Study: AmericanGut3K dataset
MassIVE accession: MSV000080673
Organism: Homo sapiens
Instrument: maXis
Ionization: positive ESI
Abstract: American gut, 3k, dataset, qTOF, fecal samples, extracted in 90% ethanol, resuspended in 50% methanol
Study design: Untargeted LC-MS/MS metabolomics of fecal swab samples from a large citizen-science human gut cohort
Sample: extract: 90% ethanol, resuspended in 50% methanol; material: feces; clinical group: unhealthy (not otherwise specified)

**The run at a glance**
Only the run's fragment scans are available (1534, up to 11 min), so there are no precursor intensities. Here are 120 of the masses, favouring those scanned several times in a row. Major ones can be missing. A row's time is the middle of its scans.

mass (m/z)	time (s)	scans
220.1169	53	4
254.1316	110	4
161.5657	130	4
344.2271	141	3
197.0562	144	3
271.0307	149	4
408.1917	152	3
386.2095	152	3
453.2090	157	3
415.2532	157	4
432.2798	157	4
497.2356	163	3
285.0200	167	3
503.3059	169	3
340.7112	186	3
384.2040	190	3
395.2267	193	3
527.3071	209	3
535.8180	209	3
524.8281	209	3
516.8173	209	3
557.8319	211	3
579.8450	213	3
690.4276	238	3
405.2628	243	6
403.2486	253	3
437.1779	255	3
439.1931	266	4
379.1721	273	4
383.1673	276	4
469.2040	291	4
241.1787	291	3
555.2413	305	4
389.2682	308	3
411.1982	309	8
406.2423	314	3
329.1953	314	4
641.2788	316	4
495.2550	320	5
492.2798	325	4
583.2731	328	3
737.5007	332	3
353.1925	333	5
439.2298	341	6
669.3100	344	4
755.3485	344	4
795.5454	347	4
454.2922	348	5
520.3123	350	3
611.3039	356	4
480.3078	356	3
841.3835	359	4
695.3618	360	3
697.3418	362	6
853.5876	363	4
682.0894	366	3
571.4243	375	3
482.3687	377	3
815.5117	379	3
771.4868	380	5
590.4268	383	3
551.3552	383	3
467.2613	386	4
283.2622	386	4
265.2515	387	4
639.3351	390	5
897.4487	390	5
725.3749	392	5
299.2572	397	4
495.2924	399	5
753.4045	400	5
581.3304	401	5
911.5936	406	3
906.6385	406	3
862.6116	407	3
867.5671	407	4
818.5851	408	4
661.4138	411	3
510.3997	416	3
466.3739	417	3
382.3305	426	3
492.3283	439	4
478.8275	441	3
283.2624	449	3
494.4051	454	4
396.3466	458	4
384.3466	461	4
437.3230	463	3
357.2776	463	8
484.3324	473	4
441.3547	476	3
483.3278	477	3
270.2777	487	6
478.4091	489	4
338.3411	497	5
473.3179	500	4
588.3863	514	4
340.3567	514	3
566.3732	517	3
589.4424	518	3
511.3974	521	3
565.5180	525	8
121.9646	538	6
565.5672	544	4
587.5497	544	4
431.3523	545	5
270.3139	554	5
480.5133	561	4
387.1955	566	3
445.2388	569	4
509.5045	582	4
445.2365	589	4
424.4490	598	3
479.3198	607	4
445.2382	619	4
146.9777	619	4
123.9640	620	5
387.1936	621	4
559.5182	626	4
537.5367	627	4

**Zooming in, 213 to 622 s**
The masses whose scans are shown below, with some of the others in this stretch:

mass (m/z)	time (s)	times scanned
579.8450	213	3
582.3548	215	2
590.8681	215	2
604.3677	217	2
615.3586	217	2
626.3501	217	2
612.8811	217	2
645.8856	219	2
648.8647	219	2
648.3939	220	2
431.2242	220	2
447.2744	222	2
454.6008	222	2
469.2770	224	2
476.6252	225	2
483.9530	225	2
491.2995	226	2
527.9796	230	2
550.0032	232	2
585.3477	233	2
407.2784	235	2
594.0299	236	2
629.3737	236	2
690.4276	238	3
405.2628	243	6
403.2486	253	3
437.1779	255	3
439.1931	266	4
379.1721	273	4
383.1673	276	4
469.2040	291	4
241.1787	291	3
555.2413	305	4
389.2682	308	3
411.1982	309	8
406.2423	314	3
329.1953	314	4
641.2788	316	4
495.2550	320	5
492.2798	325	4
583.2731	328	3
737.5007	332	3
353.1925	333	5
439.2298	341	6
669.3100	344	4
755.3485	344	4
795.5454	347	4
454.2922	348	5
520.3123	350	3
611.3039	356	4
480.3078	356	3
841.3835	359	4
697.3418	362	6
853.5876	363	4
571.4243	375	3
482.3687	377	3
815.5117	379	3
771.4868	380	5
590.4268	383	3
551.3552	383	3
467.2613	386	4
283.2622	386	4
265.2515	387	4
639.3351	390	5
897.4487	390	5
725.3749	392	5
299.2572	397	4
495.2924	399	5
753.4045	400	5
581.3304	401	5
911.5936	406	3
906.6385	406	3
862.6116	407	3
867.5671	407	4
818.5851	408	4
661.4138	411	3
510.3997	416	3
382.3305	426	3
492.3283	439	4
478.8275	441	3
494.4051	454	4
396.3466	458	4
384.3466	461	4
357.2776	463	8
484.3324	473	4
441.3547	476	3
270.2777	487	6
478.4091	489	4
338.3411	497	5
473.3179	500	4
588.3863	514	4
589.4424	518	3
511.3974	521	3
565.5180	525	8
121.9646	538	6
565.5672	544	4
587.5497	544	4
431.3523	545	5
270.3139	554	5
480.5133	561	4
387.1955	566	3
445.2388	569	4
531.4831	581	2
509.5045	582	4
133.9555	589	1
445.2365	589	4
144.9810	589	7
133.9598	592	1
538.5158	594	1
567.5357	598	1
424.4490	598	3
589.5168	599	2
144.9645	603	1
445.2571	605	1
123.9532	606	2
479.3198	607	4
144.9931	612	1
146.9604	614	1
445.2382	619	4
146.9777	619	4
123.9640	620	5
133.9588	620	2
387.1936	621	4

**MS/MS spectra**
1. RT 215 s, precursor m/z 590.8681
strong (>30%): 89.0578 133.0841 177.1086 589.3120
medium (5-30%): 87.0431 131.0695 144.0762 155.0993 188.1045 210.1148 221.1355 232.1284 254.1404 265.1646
By mass alone: 144.0762 C5H10N3O2+, 87.0431 C4H7O2+. Formula: undetermined. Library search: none.

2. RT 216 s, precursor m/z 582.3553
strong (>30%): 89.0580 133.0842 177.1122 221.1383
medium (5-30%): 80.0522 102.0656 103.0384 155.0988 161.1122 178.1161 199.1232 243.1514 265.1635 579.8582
By mass alone: 103.0384 C4H7O3+, 102.0656 C3H8N3O+. Formula: undetermined. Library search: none.

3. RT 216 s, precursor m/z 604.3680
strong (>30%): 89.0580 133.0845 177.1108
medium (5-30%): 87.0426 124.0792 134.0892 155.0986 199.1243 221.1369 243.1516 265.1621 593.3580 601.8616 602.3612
Ion formula probably C30H54NO11+. A better scan would help confirm this.

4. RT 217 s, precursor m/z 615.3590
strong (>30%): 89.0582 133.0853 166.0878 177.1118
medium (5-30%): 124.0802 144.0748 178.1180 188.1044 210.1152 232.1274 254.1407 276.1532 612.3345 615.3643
Ion formula probably C28H55O14+. Another ion of the same compound would help confirm this. Some main peaks are unassigned, so the spectrum may be mixed.

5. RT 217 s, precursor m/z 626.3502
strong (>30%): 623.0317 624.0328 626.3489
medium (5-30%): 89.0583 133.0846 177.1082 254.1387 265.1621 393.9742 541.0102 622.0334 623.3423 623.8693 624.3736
Ion formula probably C30H53NNaO11+. Another ion of the same compound would help confirm this. Some main peaks are unassigned, so the spectrum may be mixed.

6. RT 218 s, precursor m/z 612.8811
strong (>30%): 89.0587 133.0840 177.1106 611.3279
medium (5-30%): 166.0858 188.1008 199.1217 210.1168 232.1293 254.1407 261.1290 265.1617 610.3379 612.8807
By mass alone: 89.0587 C4H9O2+. Formula: undetermined. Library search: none.

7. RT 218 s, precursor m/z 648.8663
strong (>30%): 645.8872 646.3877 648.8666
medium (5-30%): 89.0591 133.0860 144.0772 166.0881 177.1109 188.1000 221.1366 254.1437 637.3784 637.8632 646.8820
By mass alone: 133.0860 C6H13O3+, 89.0591 C4H9O2+. Formula: undetermined. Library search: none.

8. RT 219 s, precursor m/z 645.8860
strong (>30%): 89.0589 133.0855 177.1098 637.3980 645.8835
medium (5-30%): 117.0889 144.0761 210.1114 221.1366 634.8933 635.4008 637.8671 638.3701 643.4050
By mass alone: 144.0761 C5H10N3O2+, 89.0589 C4H9O2+. Formula: undetermined. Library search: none.

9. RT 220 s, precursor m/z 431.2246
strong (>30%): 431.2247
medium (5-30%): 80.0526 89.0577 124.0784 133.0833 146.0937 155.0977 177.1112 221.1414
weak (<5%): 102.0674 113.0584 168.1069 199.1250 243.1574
The ion is C19H36NaO9+. Another ion of the same compound would help confirm this.

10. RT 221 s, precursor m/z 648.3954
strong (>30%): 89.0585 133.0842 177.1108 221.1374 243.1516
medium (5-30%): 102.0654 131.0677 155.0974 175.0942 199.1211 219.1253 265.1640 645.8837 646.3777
Ion formula probably C32H58NO12+. A better scan would help confirm this.
Peak formulas, by exact mass: 89.0585 C4H9O2+; 177.1108 C8H17O4+; 219.1253 C13H17NO2+•; 221.1374 C10H21O5+; 265.1640 C12H25O6+

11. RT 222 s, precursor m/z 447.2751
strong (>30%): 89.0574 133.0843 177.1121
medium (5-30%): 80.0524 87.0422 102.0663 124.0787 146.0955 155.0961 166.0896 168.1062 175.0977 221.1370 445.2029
Ion formula probably C26H39O6+. A better scan would help confirm this. Some main peaks are unassigned, so the spectrum may be mixed.

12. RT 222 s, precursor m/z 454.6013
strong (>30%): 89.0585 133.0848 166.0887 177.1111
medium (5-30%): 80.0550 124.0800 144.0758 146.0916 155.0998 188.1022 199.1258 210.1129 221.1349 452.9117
By mass alone: 146.0916 C5H12N3O2+, 144.0758 C5H10N3O2+, 89.0585 C4H9O2+. Formula: undetermined. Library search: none.

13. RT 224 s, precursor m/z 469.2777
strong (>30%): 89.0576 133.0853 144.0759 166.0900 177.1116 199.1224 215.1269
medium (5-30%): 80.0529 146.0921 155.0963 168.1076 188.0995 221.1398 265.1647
Ion formula probably C25H41O8+. A better scan would help confirm this. Some main peaks are unassigned, so the spectrum may be mixed.

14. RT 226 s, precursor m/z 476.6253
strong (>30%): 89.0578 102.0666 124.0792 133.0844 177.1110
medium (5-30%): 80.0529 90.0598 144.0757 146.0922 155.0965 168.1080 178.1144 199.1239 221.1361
By mass alone: 144.0757 C5H10N3O2+. Formula: undetermined. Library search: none.

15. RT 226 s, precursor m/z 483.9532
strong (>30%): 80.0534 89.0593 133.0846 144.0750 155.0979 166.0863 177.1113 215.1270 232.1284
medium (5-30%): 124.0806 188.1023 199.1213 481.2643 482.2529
By mass alone: 89.0593 C4H9O2+. Formula: undetermined. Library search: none.

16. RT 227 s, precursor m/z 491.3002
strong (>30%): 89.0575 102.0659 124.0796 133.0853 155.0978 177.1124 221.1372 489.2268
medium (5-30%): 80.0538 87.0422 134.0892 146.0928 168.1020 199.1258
Ion formula probably C28H43O7+. A better scan would help confirm this. Some main peaks are unassigned, so the spectrum may be mixed.

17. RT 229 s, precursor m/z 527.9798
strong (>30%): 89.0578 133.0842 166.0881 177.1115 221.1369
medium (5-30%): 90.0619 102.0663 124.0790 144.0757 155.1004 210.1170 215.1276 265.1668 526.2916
By mass alone: 144.0757 C5H10N3O2+. Formula: undetermined. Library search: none.

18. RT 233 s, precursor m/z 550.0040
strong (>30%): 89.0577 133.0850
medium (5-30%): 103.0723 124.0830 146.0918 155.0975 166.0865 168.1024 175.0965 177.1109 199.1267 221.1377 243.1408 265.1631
By mass alone: 168.1024 C9H14NO2+, 146.0918 C5H12N3O2+. Formula: undetermined. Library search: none.

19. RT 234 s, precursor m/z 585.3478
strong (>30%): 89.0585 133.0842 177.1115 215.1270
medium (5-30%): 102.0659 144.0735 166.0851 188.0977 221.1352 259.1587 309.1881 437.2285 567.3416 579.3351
Ion formula probably C27H53O13+. A better scan would help confirm this. Some main peaks are unassigned, so the spectrum may be mixed.

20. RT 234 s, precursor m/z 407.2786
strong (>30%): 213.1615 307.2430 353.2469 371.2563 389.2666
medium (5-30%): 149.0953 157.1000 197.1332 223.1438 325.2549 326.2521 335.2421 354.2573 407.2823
[M+H]+ of C24H38O5; probably 3-alpha-7-beta-12-keto, CC(CCC(=O)O)C1CCC2C3C(O)CC4CC(O)CCC4(C)C3CC(=O)C12C or a near isomer. Class: Steroids and steroid derivatives.
Ranked candidates for C24H38O5 [M+H]+: 3-alpha-7-beta-12-keto, CC(CCC(=O)O)C1CCC2C3C(O)CC4CC(O)CCC4(C)C3CC(=O)C12C: 23%; CC(CCC(=O)O)C1CCC2C3C(=O)CC4CC(O)CCC4(C)C3C(O)CC12C: 9%; 3alpha,12beta-Dihydroxy-11-oxo-5beta-cholan-24-oic Acid, CC(CCC(=O)O)C1CCC2C3CCC4CC(O)CCC4(C)C3C(=O)C(O)C12C: 8%; CC(CCC(=O)O)C1CC(=O)C2C3CCC4CC(O)CCC4(C)C3CC(O)C12C: 3%; other: 57%
Peak formulas, by exact mass: 149.0953 C10H13O+; 157.1000 C12H13+; 197.1332 C15H17+; 307.2430 C23H31+; 353.2469 C24H33O2+; 371.2563 C24H35O3+; 389.2666 C24H37O4+; 407.2823 C24H39O5+ (precursor)

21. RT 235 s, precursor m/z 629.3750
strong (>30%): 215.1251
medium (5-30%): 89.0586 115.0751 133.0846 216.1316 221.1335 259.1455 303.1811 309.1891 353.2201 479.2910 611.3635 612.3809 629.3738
Ion formula probably C29H57O14+. A better scan would help confirm this.

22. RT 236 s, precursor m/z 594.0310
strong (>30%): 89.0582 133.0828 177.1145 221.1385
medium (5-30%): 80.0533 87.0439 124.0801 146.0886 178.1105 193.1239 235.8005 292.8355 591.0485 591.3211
By mass alone: 87.0439 C4H7O2+. Formula: undetermined. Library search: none.

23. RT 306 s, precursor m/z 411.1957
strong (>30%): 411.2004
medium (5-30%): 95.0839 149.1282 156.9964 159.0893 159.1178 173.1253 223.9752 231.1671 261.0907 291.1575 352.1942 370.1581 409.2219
Ion formula probably C19H32NaO8+. A better scan would help confirm this.

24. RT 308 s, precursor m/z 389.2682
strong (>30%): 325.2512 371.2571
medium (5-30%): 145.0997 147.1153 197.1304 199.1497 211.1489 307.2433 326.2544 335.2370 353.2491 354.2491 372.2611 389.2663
The ion is C24H37O4+. A better scan would help confirm this.
Ranked candidates for C24H36O4 [M+H]+: 3,12-Diketocholanic acid, CC(CCC(=O)O)C1CCC2C3CCC4CC(=O)CCC4(C)C3CC(=O)C12C: 18%; other: 82%
Peak formulas, by exact mass: 211.1489 C16H19+; 307.2433 C23H31+; 325.2512 C23H33O+; 335.2370 C24H31O+; 371.2571 C24H35O3+; 389.2663 C24H37O4+ (precursor)

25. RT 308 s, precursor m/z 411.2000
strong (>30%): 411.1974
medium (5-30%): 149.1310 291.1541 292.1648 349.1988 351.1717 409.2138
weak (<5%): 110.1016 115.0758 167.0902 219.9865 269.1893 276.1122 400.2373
The ion is C19H32NaO8+. A better scan would help confirm this.

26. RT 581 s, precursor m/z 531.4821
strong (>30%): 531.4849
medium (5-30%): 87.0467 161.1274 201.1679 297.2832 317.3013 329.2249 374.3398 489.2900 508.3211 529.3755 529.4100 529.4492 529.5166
Ion formula probably C32H64N2NaO2+. Another ion of the same compound would help confirm this.

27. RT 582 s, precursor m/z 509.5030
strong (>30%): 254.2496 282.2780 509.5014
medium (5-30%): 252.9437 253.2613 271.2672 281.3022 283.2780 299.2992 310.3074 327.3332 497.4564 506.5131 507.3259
The ion is C32H65N2O2+. A better scan would help confirm this.

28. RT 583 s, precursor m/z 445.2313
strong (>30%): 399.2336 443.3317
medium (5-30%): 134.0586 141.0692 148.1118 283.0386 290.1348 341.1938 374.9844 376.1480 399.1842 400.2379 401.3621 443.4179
By mass alone: 148.1118 C10H14N+, 141.0692 C11H9+. Formula: undetermined. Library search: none.

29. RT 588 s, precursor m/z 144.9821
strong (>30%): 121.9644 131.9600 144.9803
Reads as inorganic or metal-containing ion.

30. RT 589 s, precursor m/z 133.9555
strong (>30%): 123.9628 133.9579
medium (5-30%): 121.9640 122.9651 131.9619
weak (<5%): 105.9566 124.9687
Reads as inorganic or metal-containing ion.

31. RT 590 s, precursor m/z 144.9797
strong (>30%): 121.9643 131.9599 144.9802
Reads as inorganic or metal-containing ion.

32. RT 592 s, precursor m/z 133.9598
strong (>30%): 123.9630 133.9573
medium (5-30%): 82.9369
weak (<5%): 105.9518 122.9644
Reads as inorganic or metal-containing ion. A better scan would help confirm this.

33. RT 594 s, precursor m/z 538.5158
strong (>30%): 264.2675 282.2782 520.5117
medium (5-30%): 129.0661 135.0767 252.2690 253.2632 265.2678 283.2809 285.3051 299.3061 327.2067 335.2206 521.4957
The ion is C34H68NO3+. A better scan would help confirm this.

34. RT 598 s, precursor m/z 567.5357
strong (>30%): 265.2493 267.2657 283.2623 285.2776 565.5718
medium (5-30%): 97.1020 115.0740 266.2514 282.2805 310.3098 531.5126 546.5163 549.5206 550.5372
Ion formula probably C36H71O4+. A better scan would help confirm this.

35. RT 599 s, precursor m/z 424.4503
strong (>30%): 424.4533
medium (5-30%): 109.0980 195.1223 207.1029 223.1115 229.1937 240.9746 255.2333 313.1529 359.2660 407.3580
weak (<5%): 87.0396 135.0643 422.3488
Ion formula probably C28H58NO+. A better scan would help confirm this.

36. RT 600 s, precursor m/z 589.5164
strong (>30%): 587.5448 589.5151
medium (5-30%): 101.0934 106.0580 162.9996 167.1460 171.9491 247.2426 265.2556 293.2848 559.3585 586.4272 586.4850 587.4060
Ion formula probably C36H70NaO4+. Another ion of the same compound would help confirm this.

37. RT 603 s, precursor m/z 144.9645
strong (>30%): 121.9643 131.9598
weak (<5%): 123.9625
Reads as inorganic or metal-containing ion.

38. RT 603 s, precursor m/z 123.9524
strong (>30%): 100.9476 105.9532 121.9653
Reads as inorganic or metal-containing ion.

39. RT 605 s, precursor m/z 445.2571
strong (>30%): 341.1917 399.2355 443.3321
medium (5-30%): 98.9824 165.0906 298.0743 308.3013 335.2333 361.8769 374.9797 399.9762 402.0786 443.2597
Ion formula probably C24H38NaO6+. A better scan would help confirm this.

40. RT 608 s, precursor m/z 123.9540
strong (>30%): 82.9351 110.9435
Reads as inorganic or metal-containing ion. A better scan would help confirm this.

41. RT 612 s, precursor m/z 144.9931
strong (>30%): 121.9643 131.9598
Reads as inorganic or metal-containing ion.

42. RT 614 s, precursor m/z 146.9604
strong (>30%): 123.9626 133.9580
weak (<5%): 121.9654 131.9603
Reads as inorganic or metal-containing ion.

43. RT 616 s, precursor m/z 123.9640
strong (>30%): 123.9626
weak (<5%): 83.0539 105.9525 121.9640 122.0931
Reads as inorganic or metal-containing ion.

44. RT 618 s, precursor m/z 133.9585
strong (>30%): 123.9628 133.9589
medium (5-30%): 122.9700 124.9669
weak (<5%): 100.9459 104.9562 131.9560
Reads as inorganic or metal-containing ion.

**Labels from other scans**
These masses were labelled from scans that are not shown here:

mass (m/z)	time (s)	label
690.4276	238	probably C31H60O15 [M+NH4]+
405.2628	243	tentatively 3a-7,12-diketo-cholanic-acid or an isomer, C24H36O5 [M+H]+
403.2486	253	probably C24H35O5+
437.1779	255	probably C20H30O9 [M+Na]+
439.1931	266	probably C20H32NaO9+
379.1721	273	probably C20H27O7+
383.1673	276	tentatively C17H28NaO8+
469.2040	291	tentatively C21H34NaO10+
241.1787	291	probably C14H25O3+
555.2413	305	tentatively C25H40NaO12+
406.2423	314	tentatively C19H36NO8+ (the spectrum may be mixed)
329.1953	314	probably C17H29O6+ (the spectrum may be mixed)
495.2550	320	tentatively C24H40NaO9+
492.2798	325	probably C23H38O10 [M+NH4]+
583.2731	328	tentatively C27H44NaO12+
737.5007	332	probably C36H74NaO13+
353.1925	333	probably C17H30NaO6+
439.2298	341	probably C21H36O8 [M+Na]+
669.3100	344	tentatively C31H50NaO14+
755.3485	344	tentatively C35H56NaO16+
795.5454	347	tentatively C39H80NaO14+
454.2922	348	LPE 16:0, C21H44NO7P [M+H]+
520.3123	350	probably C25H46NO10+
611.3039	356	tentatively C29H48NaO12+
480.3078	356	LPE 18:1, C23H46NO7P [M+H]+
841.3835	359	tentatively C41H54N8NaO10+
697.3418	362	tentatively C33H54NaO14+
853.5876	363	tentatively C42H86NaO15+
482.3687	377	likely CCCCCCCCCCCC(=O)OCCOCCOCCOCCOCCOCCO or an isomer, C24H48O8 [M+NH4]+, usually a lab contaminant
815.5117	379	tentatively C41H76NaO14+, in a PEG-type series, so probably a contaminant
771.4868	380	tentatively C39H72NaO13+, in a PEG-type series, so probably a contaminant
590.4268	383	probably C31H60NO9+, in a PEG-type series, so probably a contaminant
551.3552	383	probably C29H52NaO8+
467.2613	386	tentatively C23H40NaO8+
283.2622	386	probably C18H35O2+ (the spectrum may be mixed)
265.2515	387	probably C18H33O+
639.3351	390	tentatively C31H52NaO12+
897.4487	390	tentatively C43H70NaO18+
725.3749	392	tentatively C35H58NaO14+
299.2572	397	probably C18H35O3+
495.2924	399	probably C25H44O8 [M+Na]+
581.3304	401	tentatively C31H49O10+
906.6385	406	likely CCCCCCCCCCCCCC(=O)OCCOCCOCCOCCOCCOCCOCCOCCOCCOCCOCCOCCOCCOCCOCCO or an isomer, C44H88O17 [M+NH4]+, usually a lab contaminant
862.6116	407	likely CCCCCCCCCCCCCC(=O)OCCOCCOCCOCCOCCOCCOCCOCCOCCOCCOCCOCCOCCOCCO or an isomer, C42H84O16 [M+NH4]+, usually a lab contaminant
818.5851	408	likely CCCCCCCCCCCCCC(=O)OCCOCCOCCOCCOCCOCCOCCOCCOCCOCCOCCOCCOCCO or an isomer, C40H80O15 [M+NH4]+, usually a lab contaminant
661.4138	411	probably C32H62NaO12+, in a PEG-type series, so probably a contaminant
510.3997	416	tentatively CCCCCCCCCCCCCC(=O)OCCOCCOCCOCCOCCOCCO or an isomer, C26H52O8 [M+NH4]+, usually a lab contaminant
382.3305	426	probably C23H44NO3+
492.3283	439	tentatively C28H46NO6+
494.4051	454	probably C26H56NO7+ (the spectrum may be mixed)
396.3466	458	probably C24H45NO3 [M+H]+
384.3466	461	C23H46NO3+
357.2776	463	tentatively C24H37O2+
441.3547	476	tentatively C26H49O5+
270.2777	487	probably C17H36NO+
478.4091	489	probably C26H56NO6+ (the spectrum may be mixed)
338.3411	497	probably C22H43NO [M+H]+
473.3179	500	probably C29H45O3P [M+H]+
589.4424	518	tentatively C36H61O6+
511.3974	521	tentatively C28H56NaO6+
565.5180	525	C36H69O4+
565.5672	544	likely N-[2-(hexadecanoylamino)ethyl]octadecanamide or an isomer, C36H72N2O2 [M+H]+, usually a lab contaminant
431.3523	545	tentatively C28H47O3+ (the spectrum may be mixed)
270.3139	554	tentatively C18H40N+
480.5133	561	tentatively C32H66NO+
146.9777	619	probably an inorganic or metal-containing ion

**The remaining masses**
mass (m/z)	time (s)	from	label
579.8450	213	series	likely an ethoxylated polymer, one of a series with steps of C2H4O
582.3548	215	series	likely an ethoxylated polymer, one of a series with steps of C2H4O
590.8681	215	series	likely an ethoxylated polymer, one of a series with steps of C2H4O
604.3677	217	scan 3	tentatively C30H54NO11+, in a PEG-type series, so probably a contaminant
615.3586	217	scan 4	tentatively C28H55O14+ (the spectrum may be mixed), in a PEG-type series, so probably a contaminant
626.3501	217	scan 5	tentatively C30H53NNaO11+ (the spectrum may be mixed)
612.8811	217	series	likely an ethoxylated polymer, one of a series with steps of C2H4O
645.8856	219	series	likely an ethoxylated polymer, one of a series with steps of C2H4O
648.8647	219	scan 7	unlabelled
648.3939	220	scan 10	tentatively C32H58NO12+, in a PEG-type series, so probably a contaminant
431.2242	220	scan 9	probably C19H36NaO9+, in a PEG-type series, so probably a contaminant
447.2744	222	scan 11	tentatively C26H39O6+ (the spectrum may be mixed), in a PEG-type series, so probably a contaminant
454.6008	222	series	likely an ethoxylated polymer, one of a series with steps of C2H4O
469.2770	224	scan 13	tentatively C25H41O8+ (the spectrum may be mixed), in a PEG-type series, so probably a contaminant
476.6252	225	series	likely an ethoxylated polymer, one of a series with steps of C2H4O
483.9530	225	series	likely an ethoxylated polymer, one of a series with steps of C2H4O
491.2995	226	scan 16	tentatively C28H43O7+ (the spectrum may be mixed), in a PEG-type series, so probably a contaminant
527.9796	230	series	likely an ethoxylated polymer, one of a series with steps of C2H4O
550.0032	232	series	likely an ethoxylated polymer, one of a series with steps of C2H4O
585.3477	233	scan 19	tentatively C27H53O13+ (the spectrum may be mixed), in a PEG-type series, so probably a contaminant
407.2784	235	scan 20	likely 3-alpha-7-beta-12-keto or an isomer, C24H38O5 [M+H]+
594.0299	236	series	likely an ethoxylated polymer, one of a series with steps of C2H4O
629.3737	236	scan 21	tentatively C29H57O14+, in a PEG-type series, so probably a contaminant
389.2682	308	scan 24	probably C24H37O4+
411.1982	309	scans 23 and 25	tentatively C19H32NaO8+
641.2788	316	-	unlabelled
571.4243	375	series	likely an ethoxylated polymer, one of a series with steps of C2H4O
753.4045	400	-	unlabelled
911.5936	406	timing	probably [M+Na]+ of the molecule that gives 906.6385 (C44H88O17), usually a lab contaminant
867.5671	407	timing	probably [M+Na]+ of the molecule that gives 862.6116 (C42H84O16), usually a lab contaminant
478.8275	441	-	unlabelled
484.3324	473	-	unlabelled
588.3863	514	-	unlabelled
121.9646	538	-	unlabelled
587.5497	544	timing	probably [M+Na]+ of the molecule that gives 565.5672 (likely N-[2-(hexadecanoylamino)ethyl]octadecanamide or an isomer), usually a lab contaminant
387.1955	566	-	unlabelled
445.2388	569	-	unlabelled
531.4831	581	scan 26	tentatively C32H64N2NaO2+
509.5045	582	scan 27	probably C32H65N2O2+
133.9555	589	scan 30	probably an inorganic or metal-containing ion
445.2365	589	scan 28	unlabelled
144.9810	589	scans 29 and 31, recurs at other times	probably an inorganic or metal-containing ion (perhaps background, or a peak's tail)
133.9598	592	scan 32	probably an inorganic or metal-containing ion
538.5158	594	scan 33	probably C34H68NO3+
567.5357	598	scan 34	tentatively C36H71O4+
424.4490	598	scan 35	tentatively C28H58NO+
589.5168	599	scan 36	tentatively C36H70NaO4+
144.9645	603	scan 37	probably an inorganic or metal-containing ion
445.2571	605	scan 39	tentatively C24H38NaO6+
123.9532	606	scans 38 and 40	probably an inorganic or metal-containing ion
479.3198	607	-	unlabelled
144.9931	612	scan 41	probably an inorganic or metal-containing ion
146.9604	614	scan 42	probably an inorganic or metal-containing ion
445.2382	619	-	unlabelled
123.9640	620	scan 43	probably an inorganic or metal-containing ion
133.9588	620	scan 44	probably an inorganic or metal-containing ion
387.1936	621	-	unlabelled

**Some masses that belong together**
- At 406 s, 2 masses probably come from one molecule, likely CCCCCCCCCCCCCC(=O)OCCOCCOCCOCCOCCOCCOCCOCCOCCOCCOCCOCCOCCOCCOCCO or an isomer (C44H88O17), usually a lab contaminant: 906.6385 [M+NH4]+ and 911.5936 [M+Na]+.
- At 407 s, 2 masses probably come from one molecule, likely CCCCCCCCCCCCCC(=O)OCCOCCOCCOCCOCCOCCOCCOCCOCCOCCOCCOCCOCCOCCO or an isomer (C42H84O16), usually a lab contaminant: 862.6116 [M+NH4]+ and 867.5671 [M+Na]+.
- At 544 s, 2 masses probably come from one molecule, likely N-[2-(hexadecanoylamino)ethyl]octadecanamide or an isomer (C36H72N2O2), usually a lab contaminant: 565.5672 [M+H]+ and 587.5497 [M+Na]+.